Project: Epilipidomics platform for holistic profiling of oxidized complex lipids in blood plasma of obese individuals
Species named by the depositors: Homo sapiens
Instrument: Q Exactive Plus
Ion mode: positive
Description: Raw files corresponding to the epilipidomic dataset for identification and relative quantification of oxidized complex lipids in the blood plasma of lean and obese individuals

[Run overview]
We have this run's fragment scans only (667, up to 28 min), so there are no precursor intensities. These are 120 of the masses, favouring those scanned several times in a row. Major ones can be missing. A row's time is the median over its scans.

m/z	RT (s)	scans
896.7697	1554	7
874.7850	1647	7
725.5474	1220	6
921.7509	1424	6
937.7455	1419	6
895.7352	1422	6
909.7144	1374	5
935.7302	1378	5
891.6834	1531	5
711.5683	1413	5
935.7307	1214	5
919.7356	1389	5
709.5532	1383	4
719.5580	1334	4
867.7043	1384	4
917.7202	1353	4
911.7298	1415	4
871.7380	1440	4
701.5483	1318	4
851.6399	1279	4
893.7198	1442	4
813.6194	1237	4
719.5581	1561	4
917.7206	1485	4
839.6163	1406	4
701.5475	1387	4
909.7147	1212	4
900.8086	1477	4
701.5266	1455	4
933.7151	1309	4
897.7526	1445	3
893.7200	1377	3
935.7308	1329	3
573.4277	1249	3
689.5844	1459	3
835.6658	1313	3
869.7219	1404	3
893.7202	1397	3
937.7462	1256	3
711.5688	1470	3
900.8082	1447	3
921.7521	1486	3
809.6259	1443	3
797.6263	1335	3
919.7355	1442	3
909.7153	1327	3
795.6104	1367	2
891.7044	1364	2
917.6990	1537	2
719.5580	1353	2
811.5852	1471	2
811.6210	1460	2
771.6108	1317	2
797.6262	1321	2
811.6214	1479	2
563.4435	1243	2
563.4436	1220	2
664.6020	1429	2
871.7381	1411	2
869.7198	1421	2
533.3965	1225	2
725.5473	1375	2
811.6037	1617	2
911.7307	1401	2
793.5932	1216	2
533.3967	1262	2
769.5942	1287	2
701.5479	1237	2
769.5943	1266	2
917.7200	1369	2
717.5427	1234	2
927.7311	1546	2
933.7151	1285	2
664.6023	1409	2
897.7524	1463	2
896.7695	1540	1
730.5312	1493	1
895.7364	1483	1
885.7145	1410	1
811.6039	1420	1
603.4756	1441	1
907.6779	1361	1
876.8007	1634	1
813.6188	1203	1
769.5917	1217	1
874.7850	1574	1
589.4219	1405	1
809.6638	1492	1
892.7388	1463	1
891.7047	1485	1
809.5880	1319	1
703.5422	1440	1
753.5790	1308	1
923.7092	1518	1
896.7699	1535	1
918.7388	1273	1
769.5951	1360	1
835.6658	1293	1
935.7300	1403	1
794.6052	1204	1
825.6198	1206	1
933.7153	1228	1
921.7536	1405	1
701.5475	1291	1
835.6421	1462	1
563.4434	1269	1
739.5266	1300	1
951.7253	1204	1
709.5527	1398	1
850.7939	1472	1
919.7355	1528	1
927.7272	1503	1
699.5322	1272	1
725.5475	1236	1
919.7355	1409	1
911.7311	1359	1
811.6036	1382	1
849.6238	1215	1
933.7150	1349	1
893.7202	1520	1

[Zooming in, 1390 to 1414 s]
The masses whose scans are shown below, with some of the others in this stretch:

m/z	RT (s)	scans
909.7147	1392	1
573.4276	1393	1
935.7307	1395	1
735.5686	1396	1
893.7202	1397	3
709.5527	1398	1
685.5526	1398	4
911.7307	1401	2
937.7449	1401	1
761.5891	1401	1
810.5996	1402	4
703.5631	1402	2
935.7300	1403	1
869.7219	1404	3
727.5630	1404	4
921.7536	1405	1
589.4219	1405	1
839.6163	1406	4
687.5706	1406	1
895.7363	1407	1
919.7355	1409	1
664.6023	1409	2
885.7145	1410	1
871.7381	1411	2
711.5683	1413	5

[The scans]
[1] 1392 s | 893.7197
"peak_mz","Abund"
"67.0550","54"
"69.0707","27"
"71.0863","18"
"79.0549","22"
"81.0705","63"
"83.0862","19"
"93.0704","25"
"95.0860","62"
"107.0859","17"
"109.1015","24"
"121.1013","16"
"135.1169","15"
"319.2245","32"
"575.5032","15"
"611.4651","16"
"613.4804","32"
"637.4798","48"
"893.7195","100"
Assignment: Ion formula probably C55H98NaO7+.
Annotated peaks: 67.0550 C5H7+; 69.0707 C5H9+; 71.0863 C5H11+; 79.0549 C6H7+; 81.0705 C6H9+; 83.0862 C6H11+; 93.0704 C7H9+; 95.0860 C7H11+; 107.0859 C8H11+; 109.1015 C8H13+; 319.2245 C18H32NaO3+; 575.5032 C35H68NaO4+; 611.4651 C37H64NaO5+; 893.7195 C55H98NaO7+ precursor

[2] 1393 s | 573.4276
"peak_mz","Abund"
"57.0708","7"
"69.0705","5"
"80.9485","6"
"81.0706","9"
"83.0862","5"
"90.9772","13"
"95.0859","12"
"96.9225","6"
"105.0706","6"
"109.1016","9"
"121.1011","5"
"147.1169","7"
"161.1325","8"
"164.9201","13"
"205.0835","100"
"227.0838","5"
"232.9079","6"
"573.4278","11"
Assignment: Likely formula C37H58O3 ([M+Na]+, ion C37H58NaO3+). Confidence 0.84. Likely class: Steroids and steroid derivatives.
Annotated peaks: 57.0708 C4H9+; 69.0705 C5H9+; 81.0706 C6H9+; 83.0862 C6H11+; 95.0859 C7H11+; 105.0706 C8H9+; 109.1016 C8H13+; 161.1325 C12H17+; 205.0835 C10H14NaO3+; 573.4278 C37H58NaO3+ precursor

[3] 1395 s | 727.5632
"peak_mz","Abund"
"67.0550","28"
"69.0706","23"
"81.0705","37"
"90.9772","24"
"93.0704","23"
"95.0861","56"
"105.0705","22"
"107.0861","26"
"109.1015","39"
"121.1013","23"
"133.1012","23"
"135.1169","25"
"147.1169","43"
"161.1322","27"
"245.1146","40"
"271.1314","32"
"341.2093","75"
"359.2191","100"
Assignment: Ion formula probably C47H76NaO4+. Confidence 0.56.
Annotated peaks: 67.0550 C5H7+; 69.0706 C5H9+; 81.0705 C6H9+; 93.0704 C7H9+; 95.0861 C7H11+; 105.0705 C8H9+; 107.0861 C8H11+; 109.1015 C8H13+; 161.1322 C12H17+; 271.1314 C15H20NaO3+; 341.2093 C20H30NaO3+

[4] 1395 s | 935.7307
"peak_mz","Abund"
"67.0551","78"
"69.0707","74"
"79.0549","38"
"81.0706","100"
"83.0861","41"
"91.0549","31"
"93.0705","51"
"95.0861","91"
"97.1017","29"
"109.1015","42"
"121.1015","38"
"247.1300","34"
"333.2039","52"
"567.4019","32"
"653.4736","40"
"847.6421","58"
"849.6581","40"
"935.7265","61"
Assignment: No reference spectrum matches. No formula scored well. By mass alone: 109.1015 C8H13+, 97.1017 C7H13+, 95.0861 C7H11+, 93.0705 C7H9+, 91.0549 C7H7+, 83.0861 C6H11+, 81.0706 C6H9+, 79.0549 C6H7+, 69.0707 C5H9+, 67.0551 C5H7+. Often a marker: 91.0549 (benzyl or tropylium); isomers are possible.

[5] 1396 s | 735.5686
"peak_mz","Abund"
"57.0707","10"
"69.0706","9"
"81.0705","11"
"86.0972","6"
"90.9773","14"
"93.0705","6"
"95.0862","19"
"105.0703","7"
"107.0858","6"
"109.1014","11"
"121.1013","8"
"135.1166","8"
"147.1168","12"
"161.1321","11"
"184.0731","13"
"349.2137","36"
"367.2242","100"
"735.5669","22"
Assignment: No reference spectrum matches. No formula scored well. By mass alone: 109.1014 C8H13+, 107.0858 C8H11+, 105.0703 C8H9+, 95.0862 C7H11+, 93.0705 C7H9+, 86.0972 C5H12N+, 81.0705 C6H9+, 69.0706 C5H9+, 57.0707 C4H9+.

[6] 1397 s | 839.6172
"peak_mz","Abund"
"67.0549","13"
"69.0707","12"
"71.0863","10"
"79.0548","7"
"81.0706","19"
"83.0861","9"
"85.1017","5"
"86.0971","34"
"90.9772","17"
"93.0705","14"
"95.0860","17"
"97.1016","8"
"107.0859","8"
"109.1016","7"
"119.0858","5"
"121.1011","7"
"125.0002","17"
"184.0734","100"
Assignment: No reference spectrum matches. No formula scored well. By mass alone: 119.0858 C9H11+, 109.1016 C8H13+, 107.0859 C8H11+, 97.1016 C7H13+, 95.0860 C7H11+, 93.0705 C7H9+, 86.0971 C5H12N+, 85.1017 C6H13+, 83.0861 C6H11+, 81.0706 C6H9+, 79.0548 C6H7+, 71.0863 C5H11+, 69.0707 C5H9+, 67.0549 C5H7+.

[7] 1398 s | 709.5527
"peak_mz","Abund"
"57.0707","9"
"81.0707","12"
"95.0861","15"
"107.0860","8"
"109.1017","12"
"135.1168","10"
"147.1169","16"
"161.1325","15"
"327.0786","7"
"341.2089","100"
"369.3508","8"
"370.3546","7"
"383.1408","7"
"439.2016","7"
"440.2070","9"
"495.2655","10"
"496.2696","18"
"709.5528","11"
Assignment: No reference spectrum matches. No formula scored well. By mass alone: 109.1017 C8H13+, 107.0860 C8H11+, 95.0861 C7H11+, 81.0707 C6H9+, 57.0707 C4H9+.

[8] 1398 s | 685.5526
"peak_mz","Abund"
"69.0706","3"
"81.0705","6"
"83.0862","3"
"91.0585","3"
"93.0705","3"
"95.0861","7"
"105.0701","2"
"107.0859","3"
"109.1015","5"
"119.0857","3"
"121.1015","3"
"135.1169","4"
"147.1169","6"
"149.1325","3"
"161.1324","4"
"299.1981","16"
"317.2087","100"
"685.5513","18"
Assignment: Ion formula probably C45H74NaO3+.

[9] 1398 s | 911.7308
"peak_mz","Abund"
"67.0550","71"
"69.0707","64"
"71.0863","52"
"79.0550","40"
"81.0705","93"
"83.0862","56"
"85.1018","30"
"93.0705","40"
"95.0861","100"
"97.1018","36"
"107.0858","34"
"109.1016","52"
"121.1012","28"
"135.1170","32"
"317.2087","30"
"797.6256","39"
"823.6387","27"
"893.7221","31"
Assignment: Ion formula probably C55H100NaO8+. Another ion of the same compound would help confirm this. Confidence 0.76.
Annotated peaks: 67.0550 C5H7+; 69.0707 C5H9+; 71.0863 C5H11+; 79.0550 C6H7+; 81.0705 C6H9+; 83.0862 C6H11+; 85.1018 C6H13+; 93.0705 C7H9+; 95.0861 C7H11+; 97.1018 C7H13+; 107.0858 C8H11+; 109.1016 C8H13+; 893.7221 C55H98NaO7+ (H2O lost)

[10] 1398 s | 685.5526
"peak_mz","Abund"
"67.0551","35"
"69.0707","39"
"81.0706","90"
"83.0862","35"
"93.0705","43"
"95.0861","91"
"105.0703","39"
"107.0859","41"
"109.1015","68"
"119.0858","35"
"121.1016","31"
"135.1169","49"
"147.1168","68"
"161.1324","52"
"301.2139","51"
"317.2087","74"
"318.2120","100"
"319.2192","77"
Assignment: Ion formula probably C45H74NaO3+. Confidence 0.78. Likely class: Steroids and steroid derivatives. A better scan would help confirm this.
Annotated peaks: 67.0551 C5H7+; 69.0707 C5H9+; 81.0706 C6H9+; 83.0862 C6H11+; 93.0705 C7H9+; 95.0861 C7H11+; 105.0703 C8H9+; 107.0859 C8H11+; 109.1015 C8H13+; 119.0858 C9H11+; 161.1324 C12H17+

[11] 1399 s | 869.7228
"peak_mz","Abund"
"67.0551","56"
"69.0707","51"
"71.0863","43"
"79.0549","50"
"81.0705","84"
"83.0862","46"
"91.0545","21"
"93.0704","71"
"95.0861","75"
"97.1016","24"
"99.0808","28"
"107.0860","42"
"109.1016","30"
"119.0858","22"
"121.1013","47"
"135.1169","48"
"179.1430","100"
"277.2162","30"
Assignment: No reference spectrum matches. No formula scored well. By mass alone: 119.0858 C9H11+, 109.1016 C8H13+, 107.0860 C8H11+, 99.0808 C6H11O+, 97.1016 C7H13+, 95.0861 C7H11+, 93.0704 C7H9+, 91.0545 C7H7+, 83.0862 C6H11+, 81.0705 C6H9+, 79.0549 C6H7+, 71.0863 C5H11+, 69.0707 C5H9+, 67.0551 C5H7+. Often a marker: 91.0545 (benzyl or tropylium); isomers are possible.

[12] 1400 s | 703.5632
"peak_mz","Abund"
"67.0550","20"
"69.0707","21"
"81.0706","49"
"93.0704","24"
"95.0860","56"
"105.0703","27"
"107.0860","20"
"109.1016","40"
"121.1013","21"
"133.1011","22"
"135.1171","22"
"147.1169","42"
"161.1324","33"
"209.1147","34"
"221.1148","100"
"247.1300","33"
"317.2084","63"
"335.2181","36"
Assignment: Ion formula probably C45H76NaO4+. Another ion of the same compound would help confirm this. Confidence 0.68.
Annotated peaks: 67.0550 C5H7+; 69.0707 C5H9+; 81.0706 C6H9+; 93.0704 C7H9+; 95.0860 C7H11+; 105.0703 C8H9+; 107.0860 C8H11+; 109.1016 C8H13+; 161.1324 C12H17+; 221.1148 C11H18NaO3+

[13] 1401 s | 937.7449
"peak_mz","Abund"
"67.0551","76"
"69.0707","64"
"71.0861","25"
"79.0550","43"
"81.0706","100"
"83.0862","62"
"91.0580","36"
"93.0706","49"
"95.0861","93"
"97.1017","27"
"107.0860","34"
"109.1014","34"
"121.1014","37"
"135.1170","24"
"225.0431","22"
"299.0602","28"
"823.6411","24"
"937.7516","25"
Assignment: Ion formula probably C57H102NaO8+.
Annotated peaks: 67.0551 C5H7+; 69.0707 C5H9+; 71.0861 C5H11+; 79.0550 C6H7+; 81.0706 C6H9+; 83.0862 C6H11+; 93.0706 C7H9+; 95.0861 C7H11+; 97.1017 C7H13+; 107.0860 C8H11+; 109.1014 C8H13+; 937.7516 C57H102NaO8+ precursor

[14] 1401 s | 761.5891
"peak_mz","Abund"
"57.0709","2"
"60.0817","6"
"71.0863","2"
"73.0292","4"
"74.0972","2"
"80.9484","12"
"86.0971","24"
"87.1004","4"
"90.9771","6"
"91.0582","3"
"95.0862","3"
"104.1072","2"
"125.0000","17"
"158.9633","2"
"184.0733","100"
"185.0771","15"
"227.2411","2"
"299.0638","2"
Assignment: Composition C42H83NO8P+; not identified further. Confidence 0.95. Likely class: Glycerophospholipids. The selected precursor is its M+1 isotope peak.

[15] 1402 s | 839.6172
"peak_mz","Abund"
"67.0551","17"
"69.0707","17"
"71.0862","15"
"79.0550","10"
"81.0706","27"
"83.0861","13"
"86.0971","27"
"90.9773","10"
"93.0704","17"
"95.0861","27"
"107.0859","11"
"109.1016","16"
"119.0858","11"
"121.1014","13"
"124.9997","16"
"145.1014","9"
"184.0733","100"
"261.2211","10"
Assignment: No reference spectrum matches. No formula scored well. By mass alone: 145.1014 C11H13+, 119.0858 C9H11+, 109.1016 C8H13+, 107.0859 C8H11+, 95.0861 C7H11+, 93.0704 C7H9+, 86.0971 C5H12N+, 83.0861 C6H11+, 81.0706 C6H9+, 79.0550 C6H7+, 71.0862 C5H11+, 69.0707 C5H9+, 67.0551 C5H7+.

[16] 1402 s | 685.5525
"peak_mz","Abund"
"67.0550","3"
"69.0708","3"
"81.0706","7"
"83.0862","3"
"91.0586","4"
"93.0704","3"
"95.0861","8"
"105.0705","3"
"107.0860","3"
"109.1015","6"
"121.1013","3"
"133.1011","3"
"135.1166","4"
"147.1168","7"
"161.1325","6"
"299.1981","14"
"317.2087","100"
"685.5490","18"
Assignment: Ion formula probably C45H74NaO3+.

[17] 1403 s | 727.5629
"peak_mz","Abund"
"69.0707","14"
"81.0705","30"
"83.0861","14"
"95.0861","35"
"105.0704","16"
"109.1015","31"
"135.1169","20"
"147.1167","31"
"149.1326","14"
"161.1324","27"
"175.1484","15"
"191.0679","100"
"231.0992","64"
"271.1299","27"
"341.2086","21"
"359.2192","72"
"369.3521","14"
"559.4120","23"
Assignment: A weak lead: CE 20:4;O2, C47H76O4, [M+Na]+. Confidence 0.51.
Annotated peaks: 69.0707 C5H9+; 81.0705 C6H9+; 83.0861 C6H11+; 95.0861 C7H11+; 105.0704 C8H9+; 109.1015 C8H13+; 149.1326 C11H17+; 161.1324 C12H17+; 175.1484 C13H19+; 191.0679 C9H12NaO3+; 231.0992 C12H16NaO3+

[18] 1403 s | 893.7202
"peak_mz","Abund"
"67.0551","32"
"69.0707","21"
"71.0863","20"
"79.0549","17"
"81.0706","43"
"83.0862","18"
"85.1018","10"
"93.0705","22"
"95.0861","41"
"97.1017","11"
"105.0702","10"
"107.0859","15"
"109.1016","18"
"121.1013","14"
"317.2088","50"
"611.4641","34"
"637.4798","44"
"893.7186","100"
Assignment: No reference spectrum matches. No formula scored well. By mass alone: 109.1016 C8H13+, 107.0859 C8H11+, 105.0702 C8H9+, 97.1017 C7H13+, 95.0861 C7H11+, 93.0705 C7H9+, 85.1018 C6H13+, 83.0862 C6H11+, 81.0706 C6H9+, 79.0549 C6H7+, 71.0863 C5H11+, 69.0707 C5H9+, 67.0551 C5H7+.

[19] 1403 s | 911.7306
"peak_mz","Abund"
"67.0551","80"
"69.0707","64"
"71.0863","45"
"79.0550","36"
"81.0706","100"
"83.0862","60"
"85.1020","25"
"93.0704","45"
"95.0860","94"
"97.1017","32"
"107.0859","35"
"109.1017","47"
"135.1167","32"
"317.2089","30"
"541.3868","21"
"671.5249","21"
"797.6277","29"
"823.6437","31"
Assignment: Ion formula probably C55H100NaO8+. Another ion of the same compound would help confirm this. Confidence 0.61.
Annotated peaks: 67.0551 C5H7+; 69.0707 C5H9+; 71.0863 C5H11+; 79.0550 C6H7+; 81.0706 C6H9+; 83.0862 C6H11+; 85.1020 C6H13+; 93.0704 C7H9+; 95.0860 C7H11+; 97.1017 C7H13+; 107.0859 C8H11+; 109.1017 C8H13+; 317.2089 C18H30NaO3+; 541.3868 C32H54NaO5+; 797.6277 C48H86NaO7+ (C7H14O lost); 823.6437 C50H88NaO7+ (C5H12O lost)

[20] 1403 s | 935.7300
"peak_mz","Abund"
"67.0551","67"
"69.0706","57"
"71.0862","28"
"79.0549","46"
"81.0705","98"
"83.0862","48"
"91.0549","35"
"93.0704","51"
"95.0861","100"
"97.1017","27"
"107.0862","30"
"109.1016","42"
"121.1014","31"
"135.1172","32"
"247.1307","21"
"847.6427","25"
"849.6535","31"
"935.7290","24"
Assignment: Likely formula C57H100O8 ([M+Na]+, ion C57H100NaO8+). A better scan would help confirm this. Confidence 0.75.
Annotated peaks: 67.0551 C5H7+; 69.0706 C5H9+; 71.0862 C5H11+; 79.0549 C6H7+; 81.0705 C6H9+; 83.0862 C6H11+; 91.0549 C7H7+; 93.0704 C7H9+; 95.0861 C7H11+; 97.1017 C7H13+; 107.0862 C8H11+; 109.1016 C8H13+; 247.1307 C13H20NaO3+; 847.6427 C52H88NaO7+ (C5H12O lost); 935.7290 C57H100NaO8+ precursor

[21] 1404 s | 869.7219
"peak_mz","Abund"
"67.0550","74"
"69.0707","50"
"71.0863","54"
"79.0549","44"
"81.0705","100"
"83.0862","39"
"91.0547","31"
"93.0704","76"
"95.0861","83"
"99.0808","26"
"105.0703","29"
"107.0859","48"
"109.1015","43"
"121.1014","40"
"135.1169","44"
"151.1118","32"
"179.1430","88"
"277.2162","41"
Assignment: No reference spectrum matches. No formula scored well. By mass alone: 109.1015 C8H13+, 107.0859 C8H11+, 105.0703 C8H9+, 99.0808 C6H11O+, 95.0861 C7H11+, 93.0704 C7H9+, 91.0547 C7H7+, 83.0862 C6H11+, 81.0705 C6H9+, 79.0549 C6H7+, 71.0863 C5H11+, 69.0707 C5H9+, 67.0550 C5H7+. Often a marker: 91.0547 (benzyl or tropylium); isomers are possible.

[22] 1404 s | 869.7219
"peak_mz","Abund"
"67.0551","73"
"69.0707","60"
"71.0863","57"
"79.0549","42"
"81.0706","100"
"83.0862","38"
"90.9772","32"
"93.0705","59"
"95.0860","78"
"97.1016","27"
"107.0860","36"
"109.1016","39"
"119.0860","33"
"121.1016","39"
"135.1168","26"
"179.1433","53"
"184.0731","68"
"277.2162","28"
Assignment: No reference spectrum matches. No formula scored well. By mass alone: 119.0860 C9H11+, 109.1016 C8H13+, 107.0860 C8H11+, 97.1016 C7H13+, 95.0860 C7H11+, 93.0705 C7H9+, 83.0862 C6H11+, 81.0706 C6H9+, 79.0549 C6H7+, 71.0863 C5H11+, 69.0707 C5H9+, 67.0551 C5H7+.

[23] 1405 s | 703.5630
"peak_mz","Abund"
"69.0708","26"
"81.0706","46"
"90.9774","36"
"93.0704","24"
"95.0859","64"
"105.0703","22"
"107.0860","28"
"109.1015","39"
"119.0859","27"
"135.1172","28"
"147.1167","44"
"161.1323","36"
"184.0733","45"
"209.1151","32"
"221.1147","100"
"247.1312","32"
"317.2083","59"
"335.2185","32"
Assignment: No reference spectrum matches. No formula scored well. By mass alone: 119.0859 C9H11+, 109.1015 C8H13+, 107.0860 C8H11+, 105.0703 C8H9+, 95.0859 C7H11+, 93.0704 C7H9+, 81.0706 C6H9+.

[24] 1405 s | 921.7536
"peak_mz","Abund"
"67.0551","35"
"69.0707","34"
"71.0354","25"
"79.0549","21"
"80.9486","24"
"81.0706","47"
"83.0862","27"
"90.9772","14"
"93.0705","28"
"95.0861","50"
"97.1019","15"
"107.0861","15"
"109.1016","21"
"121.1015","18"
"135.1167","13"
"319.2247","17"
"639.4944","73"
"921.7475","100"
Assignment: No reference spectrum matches. No formula scored well. By mass alone: 109.1016 C8H13+, 107.0861 C8H11+, 97.1019 C7H13+, 95.0861 C7H11+, 93.0705 C7H9+, 83.0862 C6H11+, 81.0706 C6H9+, 79.0549 C6H7+, 69.0707 C5H9+, 67.0551 C5H7+.

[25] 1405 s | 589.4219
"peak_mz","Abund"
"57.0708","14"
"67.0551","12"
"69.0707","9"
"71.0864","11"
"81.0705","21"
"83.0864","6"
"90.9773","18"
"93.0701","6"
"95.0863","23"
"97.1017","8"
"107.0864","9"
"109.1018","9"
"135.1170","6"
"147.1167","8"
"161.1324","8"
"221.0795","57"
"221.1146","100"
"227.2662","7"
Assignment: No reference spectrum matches. No formula scored well. By mass alone: 109.1018 C8H13+, 107.0864 C8H11+, 97.1017 C7H13+, 95.0863 C7H11+, 93.0701 C7H9+, 83.0864 C6H11+, 81.0705 C6H9+, 71.0864 C5H11+, 69.0707 C5H9+, 67.0551 C5H7+.

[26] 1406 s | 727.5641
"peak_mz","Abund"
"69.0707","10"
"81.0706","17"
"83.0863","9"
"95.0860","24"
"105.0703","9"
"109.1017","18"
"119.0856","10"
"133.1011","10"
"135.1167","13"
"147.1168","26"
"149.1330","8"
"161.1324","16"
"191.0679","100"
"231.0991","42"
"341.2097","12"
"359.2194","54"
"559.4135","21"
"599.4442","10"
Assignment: A weak lead: CE 20:4;O2, C47H76O4, [M+Na]+. Confidence 0.51.
Annotated peaks: 69.0707 C5H9+; 81.0706 C6H9+; 83.0863 C6H11+; 95.0860 C7H11+; 105.0703 C8H9+; 109.1017 C8H13+; 119.0856 C9H11+; 149.1330 C11H17+; 161.1324 C12H17+; 191.0679 C9H12NaO3+; 341.2097 C20H30NaO3+; 359.2194 C20H32NaO4+; 559.4135 C36H56NaO3+ (C11H20O lost); 599.4442 C39H60NaO3+ (C8H16O lost)

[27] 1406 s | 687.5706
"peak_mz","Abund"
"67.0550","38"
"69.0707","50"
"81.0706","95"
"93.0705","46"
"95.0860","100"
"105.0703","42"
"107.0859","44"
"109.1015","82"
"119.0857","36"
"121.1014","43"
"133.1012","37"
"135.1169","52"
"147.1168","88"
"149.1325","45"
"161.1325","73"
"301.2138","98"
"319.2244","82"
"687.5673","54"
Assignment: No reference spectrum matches. No formula scored well. By mass alone: 119.0857 C9H11+, 109.1015 C8H13+, 107.0859 C8H11+, 105.0703 C8H9+, 95.0860 C7H11+, 93.0705 C7H9+, 81.0706 C6H9+, 69.0707 C5H9+, 67.0550 C5H7+.

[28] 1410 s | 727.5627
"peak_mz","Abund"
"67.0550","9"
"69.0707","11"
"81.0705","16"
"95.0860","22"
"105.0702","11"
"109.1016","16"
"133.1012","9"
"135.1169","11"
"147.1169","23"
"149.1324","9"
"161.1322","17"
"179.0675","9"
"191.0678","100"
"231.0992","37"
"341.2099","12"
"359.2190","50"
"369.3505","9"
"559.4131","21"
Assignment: A weak lead: CE 20:4;O2, C47H76O4, [M+Na]+. Confidence 0.51.
Annotated peaks: 67.0550 C5H7+; 69.0707 C5H9+; 81.0705 C6H9+; 95.0860 C7H11+; 105.0702 C8H9+; 109.1016 C8H13+; 149.1324 C11H17+; 161.1322 C12H17+; 191.0678 C9H12NaO3+; 231.0992 C12H16NaO3+; 341.2099 C20H30NaO3+; 559.4131 C36H56NaO3+ (C11H20O lost)

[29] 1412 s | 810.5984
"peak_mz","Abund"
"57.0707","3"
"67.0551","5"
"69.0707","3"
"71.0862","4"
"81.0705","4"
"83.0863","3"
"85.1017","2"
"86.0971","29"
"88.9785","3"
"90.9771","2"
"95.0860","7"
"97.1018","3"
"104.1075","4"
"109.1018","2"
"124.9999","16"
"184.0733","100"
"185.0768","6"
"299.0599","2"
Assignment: Level 3: PC 38:4 | C46H84NO8P | [M+H]+.
Annotated peaks: 67.0551 C5H7+; 71.0862 C5H11+; 81.0705 C6H9+; 86.0971 C5H12N+; 95.0860 C7H11+

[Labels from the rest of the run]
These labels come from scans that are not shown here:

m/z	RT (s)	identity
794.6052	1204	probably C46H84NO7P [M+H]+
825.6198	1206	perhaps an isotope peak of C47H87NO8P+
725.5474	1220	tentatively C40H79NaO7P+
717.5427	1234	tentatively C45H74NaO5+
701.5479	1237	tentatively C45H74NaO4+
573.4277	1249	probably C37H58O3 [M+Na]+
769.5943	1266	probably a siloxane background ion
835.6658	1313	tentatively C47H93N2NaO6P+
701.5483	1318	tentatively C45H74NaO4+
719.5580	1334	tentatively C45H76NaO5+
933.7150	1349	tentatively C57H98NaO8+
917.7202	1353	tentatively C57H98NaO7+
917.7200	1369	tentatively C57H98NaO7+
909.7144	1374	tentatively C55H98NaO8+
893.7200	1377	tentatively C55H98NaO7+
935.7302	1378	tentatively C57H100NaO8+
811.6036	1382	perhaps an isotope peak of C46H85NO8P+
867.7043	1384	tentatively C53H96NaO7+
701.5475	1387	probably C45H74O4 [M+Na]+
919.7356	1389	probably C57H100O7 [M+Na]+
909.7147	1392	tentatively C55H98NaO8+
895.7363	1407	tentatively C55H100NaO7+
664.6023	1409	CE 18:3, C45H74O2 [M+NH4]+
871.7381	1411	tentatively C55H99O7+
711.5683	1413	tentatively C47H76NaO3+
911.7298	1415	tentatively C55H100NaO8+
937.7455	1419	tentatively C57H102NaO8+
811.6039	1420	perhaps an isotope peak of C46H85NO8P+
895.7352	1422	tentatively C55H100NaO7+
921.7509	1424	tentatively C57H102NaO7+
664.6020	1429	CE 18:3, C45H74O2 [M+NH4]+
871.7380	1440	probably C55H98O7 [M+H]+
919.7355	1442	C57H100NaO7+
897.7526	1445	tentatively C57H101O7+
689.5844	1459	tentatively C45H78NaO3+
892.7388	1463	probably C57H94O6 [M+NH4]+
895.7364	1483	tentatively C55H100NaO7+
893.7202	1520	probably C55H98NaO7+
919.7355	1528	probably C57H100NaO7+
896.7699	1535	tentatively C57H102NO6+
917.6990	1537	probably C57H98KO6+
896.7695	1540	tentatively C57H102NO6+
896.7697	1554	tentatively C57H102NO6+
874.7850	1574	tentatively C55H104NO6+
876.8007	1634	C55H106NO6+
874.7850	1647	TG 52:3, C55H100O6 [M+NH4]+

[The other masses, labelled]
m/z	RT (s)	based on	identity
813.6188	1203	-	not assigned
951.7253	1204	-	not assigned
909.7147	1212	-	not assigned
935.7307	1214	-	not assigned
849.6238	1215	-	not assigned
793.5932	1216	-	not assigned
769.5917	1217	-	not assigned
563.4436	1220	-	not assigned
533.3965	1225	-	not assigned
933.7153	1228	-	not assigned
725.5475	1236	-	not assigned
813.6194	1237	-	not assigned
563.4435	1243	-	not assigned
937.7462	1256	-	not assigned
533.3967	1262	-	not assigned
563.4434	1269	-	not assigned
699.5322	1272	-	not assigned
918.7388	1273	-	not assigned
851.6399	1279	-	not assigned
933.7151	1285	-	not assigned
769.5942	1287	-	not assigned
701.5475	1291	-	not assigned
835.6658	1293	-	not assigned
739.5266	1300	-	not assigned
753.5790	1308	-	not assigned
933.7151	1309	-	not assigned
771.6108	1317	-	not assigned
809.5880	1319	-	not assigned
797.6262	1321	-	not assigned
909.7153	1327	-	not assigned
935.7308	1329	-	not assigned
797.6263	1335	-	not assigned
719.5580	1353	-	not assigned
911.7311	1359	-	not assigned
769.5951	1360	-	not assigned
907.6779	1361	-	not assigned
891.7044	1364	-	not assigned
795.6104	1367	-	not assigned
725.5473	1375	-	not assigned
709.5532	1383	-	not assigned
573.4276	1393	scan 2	probably C37H58O3 [M+Na]+
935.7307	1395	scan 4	not assigned
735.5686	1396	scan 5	not assigned
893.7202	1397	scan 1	tentatively C55H98NaO7+
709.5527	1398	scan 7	not assigned
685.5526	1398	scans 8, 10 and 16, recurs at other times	tentatively C45H74NaO3+ (perhaps background, or a peak's tail)
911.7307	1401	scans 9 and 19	tentatively C55H100NaO8+
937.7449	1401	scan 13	tentatively C57H102NaO8+
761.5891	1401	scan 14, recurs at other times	perhaps an isotope peak of C42H83NO8P+ (perhaps background, or a peak's tail)
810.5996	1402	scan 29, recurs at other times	PC 38:4, C46H84NO8P [M+H]+ (perhaps background, or a peak's tail)
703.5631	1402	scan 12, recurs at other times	tentatively C45H76NaO4+ (perhaps background, or a peak's tail)
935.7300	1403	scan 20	probably C57H100O8 [M+Na]+
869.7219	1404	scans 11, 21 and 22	not assigned
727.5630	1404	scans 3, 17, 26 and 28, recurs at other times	tentatively CE 20:4;O2, C47H76O4 [M+Na]+ (perhaps background, or a peak's tail)
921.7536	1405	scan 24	not assigned
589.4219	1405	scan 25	not assigned
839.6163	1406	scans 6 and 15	not assigned
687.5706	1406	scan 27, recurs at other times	not assigned (perhaps background, or a peak's tail)
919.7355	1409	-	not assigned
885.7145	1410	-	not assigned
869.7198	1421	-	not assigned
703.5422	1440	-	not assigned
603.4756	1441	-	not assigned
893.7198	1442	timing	probably [M+Na]+ of the molecule that gives 871.7380 (C55H98O7)
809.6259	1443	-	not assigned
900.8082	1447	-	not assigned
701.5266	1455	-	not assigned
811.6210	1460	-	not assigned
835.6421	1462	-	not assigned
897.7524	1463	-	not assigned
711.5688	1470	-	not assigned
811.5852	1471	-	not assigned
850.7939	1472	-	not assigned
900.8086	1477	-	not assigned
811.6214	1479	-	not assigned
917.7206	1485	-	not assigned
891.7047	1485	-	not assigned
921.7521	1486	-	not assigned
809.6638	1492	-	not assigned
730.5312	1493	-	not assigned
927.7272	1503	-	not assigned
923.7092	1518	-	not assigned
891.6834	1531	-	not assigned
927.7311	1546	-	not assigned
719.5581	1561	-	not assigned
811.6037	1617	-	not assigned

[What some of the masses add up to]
- At 1440 s, 2 masses probably come from one molecule, C55H98O7: 871.7380 [M+H]+ and 893.7198 [M+Na]+.